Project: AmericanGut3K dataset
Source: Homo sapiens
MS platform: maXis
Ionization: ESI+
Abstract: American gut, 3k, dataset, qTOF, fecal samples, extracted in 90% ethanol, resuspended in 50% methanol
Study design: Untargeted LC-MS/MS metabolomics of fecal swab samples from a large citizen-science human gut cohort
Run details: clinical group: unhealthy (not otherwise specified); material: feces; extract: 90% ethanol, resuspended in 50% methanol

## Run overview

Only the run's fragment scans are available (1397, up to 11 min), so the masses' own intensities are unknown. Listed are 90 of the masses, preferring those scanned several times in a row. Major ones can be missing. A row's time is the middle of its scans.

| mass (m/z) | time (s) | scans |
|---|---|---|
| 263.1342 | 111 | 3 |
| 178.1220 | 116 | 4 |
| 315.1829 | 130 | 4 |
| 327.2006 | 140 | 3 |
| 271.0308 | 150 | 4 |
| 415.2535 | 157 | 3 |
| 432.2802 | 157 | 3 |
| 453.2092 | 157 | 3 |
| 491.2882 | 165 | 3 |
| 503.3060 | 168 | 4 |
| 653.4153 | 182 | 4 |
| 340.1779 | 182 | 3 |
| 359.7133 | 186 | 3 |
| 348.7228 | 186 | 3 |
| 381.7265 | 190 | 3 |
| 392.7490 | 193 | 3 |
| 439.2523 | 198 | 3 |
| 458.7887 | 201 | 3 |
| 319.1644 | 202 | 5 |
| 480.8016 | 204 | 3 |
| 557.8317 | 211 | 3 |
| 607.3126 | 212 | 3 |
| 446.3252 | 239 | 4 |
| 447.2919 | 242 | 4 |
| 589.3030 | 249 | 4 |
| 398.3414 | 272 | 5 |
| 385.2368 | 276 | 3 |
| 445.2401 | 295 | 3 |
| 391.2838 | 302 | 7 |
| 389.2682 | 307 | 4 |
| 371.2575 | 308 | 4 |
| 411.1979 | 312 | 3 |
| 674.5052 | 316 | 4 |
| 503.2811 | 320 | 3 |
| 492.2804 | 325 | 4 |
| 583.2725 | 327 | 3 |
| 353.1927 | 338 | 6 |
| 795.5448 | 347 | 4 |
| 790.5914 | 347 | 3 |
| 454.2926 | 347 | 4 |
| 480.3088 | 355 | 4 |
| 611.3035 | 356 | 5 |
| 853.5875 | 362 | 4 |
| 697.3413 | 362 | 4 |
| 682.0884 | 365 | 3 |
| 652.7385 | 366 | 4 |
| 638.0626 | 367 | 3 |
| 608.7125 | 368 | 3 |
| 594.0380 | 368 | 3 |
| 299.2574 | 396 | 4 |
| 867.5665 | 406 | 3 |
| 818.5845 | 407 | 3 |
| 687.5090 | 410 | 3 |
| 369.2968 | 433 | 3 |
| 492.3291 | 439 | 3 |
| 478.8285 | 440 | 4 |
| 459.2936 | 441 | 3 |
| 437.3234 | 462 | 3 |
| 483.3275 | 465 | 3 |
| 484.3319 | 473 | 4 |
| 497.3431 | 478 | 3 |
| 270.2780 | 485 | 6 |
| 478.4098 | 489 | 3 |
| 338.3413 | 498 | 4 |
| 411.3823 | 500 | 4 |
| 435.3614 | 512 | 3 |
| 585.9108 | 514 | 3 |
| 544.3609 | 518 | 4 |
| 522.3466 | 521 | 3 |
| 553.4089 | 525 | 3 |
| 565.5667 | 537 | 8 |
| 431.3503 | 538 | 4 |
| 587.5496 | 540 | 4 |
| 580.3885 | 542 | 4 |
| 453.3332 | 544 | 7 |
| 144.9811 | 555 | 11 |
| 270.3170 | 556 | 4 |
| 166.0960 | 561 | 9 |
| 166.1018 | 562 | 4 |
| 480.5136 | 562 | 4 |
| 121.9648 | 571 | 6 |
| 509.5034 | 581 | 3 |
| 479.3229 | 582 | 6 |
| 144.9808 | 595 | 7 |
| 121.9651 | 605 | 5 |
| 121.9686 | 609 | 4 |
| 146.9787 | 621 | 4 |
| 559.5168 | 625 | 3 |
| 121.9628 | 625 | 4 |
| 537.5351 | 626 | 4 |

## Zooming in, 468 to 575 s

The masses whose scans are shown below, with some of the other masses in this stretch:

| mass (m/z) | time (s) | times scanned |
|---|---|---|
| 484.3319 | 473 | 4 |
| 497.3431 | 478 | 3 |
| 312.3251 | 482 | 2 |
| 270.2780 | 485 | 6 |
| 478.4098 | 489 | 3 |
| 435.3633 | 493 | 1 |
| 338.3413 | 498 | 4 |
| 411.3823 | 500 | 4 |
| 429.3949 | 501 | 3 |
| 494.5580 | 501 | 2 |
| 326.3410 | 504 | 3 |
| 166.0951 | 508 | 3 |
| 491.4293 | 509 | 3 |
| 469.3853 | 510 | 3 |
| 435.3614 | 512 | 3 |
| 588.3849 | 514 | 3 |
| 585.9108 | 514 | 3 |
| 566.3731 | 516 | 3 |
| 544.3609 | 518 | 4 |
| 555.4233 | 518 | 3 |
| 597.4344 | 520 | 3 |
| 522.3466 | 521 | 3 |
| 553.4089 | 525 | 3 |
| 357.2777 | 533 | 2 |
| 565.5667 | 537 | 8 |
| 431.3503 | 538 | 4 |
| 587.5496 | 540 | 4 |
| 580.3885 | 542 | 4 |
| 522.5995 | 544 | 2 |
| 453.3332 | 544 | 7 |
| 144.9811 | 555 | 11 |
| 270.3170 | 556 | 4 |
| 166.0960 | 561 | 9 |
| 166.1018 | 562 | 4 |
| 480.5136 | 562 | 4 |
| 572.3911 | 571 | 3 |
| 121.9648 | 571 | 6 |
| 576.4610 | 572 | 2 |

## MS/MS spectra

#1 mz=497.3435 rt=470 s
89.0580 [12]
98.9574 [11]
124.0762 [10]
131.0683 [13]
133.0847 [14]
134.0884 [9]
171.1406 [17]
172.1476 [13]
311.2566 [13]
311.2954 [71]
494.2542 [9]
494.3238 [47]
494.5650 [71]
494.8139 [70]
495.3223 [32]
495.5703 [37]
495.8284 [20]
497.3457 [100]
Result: Best ion formula, uncertain: C28H49O7+. A better scan would help confirm this. Some main peaks are unassigned, so the spectrum may be mixed.

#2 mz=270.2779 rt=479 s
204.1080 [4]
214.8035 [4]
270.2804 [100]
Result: Best ion formula, uncertain: C17H36NO+. A better scan would help confirm this.

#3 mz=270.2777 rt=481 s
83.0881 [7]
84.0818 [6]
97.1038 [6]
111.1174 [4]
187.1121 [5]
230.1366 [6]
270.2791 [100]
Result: Ion formula C17H36NO+; adduct and structure open. A better scan would help confirm this.

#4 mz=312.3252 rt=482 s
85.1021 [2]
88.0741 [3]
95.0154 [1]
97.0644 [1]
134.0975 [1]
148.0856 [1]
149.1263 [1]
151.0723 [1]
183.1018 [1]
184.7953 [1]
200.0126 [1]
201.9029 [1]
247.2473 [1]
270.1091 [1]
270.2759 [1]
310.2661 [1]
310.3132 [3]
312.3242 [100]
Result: Ion formula C20H42NO+; adduct and structure open. A better scan would help confirm this.

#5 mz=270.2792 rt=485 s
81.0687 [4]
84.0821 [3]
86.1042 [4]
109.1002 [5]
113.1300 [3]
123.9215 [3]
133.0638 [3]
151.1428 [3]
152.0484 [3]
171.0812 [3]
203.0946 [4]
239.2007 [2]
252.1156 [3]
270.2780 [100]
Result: Best ion formula, uncertain: C17H36NO+.

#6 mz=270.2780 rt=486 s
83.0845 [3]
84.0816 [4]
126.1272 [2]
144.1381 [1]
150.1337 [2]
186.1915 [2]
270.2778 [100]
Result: Best ion formula, uncertain: C17H36NO+. (p = 0.85).
Annotated peaks: 270.2778 precursor; 144.1381 C8H18NO+; 126.1272 C8H16N+; 84.0816 C5H10N+; 83.0845 C6H11+

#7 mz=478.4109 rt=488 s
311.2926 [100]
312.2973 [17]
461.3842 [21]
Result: Ion formula C26H56NO6+; adduct and structure open. Some main peaks are unassigned, so the spectrum may be mixed.

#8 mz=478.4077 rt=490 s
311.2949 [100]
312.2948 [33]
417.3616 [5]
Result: Ion formula C26H56NO6+; adduct and structure open. Some main peaks are unassigned, so the spectrum may be mixed.

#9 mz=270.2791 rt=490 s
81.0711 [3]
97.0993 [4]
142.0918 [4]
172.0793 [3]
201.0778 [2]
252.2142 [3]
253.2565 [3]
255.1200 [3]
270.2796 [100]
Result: Best ion formula, uncertain: C17H36NO+. A better scan would help confirm this.

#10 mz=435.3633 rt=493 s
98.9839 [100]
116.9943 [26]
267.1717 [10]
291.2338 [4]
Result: Tentatively Tris(2-ethylhexyl)phosphate, CCCCC(CC)COP(=O)(OCC(CC)CCCC)OCC(CC)CCCC (C24H51O4P, [M+H]+). (p = 0.67). Likely class: Organic phosphoric acids and derivatives.
Possible structures for C24H51O4P [M+H]+ (probability): Tris(2-ethylhexyl)phosphate, CCCCC(CC)COP(=O)(OCC(CC)CCCC)OCC(CC)CCCC 67%; dodecyl dihexyl phosphate, CCCCCCCCCCCCOP(=O)(OCCCCCC)OCCCCCC 5%; something else 28%
Annotated peaks: 267.1717 C12H28O4P+; 98.9839 H4O4P+

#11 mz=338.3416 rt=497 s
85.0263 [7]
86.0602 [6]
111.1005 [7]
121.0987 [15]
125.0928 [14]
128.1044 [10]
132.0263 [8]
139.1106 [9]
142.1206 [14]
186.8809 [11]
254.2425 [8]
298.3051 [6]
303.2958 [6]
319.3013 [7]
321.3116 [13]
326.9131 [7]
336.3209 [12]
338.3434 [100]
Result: Ion C22H44NO+, likely [M+H]+ of C22H43NO; structure open.

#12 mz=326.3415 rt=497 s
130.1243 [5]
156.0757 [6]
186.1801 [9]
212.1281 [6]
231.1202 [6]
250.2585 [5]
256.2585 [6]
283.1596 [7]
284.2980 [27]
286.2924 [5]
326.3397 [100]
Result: Best ion formula, uncertain: C21H44NO+.

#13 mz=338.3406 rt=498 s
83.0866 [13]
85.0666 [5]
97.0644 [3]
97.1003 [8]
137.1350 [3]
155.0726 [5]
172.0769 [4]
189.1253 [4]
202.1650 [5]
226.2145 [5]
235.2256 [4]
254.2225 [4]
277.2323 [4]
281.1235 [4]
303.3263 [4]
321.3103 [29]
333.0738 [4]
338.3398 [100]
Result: Best ion formula, uncertain: C22H44NO+.

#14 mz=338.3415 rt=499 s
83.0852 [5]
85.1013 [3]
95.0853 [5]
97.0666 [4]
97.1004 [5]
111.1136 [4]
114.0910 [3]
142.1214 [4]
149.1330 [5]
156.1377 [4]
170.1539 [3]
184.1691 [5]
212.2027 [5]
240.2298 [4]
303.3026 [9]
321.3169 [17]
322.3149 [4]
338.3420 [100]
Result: Tentatively the lipid FA 22:1 amide (C22H43NO, [M+H]+).

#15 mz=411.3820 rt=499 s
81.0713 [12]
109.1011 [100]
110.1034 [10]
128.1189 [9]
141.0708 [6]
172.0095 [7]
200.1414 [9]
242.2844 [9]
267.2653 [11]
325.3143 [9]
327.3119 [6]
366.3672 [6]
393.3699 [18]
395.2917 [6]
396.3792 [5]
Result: Ion formula C26H51O3+; adduct and structure open. A better scan would help confirm this. (p = 0.95).
Annotated peaks: 393.3699 C26H49O2+ loss of H2O; 109.1011 C8H13+

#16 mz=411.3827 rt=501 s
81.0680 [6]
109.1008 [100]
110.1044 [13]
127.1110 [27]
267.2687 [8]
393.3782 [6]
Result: Ion formula C26H51O3+; adduct and structure open. A better scan would help confirm this. (p = 0.96).
Possible structures for C26H50O3 [M+H]+ (probability): 4-(oxolan-2-yl)butan-2-yl octadecanoate, CCCCCCCCCCCCCCCCCC(=O)OC(C)CCC1CCCO1 13%; 6-(oxiran-2-yl)hexyl octadecanoate, CCCCCCCCCCCCCCCCCC(=O)OCCCCCCC1CO1 4%; something else 83%
Annotated peaks: 267.2687 C18H35O+; 127.1110 C8H15O+; 109.1008 C8H13+

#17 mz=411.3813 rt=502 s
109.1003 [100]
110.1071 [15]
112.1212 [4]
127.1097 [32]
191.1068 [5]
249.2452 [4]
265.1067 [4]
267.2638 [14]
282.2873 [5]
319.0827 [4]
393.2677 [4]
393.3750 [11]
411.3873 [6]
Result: Ion C26H51O3+, likely [M+H]+ of C26H50O3; structure open. A better scan would help confirm this. (p = 0.72).
Annotated peaks: 411.3873 precursor; 109.1003 C8H13+

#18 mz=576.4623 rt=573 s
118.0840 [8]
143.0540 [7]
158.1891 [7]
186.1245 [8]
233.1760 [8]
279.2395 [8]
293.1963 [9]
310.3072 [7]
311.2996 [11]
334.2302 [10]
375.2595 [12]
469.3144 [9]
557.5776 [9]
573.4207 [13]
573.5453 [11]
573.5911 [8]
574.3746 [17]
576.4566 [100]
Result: Best ion formula, uncertain: C33H63NNaO5+. This ion alone may not settle the call.

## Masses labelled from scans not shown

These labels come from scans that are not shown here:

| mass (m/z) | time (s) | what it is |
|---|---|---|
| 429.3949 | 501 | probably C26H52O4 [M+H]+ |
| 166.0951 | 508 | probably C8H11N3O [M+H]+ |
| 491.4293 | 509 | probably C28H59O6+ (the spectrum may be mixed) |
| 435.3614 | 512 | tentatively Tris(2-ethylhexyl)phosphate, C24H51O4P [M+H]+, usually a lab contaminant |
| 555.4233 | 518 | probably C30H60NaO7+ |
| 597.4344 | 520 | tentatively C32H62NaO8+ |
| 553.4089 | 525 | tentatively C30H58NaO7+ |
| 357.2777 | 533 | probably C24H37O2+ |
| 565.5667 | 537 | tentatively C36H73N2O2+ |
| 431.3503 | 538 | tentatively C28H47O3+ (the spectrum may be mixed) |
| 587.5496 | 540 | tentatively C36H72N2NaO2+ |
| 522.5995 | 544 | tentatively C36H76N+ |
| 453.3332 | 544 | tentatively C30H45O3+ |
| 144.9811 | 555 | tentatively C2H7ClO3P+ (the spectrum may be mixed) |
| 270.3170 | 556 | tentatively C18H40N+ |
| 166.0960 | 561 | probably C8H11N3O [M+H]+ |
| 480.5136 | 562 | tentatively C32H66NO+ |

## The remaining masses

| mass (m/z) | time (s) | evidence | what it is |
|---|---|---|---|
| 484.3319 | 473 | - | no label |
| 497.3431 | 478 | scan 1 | tentatively C28H49O7+ (the spectrum may be mixed) |
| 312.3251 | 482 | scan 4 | probably C20H42NO+ |
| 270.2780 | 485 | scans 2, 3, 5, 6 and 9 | tentatively C17H36NO+ |
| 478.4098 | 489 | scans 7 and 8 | probably C26H56NO6+ (the spectrum may be mixed) |
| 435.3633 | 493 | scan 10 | tentatively Tris(2-ethylhexyl)phosphate, C24H51O4P [M+H]+, usually a lab contaminant |
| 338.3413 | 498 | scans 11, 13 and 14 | tentatively FA 22:1 amide, C22H43NO [M+H]+, usually a lab contaminant |
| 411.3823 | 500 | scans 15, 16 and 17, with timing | probably [M+H-H2O]+ of the molecule that gives 429.3949 (C26H52O4) |
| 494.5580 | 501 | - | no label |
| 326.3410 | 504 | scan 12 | tentatively C21H44NO+ |
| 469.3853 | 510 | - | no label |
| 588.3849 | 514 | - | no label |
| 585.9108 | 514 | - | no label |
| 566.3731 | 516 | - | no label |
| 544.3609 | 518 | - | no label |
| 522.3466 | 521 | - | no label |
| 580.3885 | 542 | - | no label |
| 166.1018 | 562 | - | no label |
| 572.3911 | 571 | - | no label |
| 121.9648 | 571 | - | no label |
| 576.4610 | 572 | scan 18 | tentatively C33H63NNaO5+ |

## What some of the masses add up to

- At 501 s, 2 masses probably come from one molecule, C26H52O4: 429.3949 [M+H]+ and 411.3823 [M+H-H2O]+.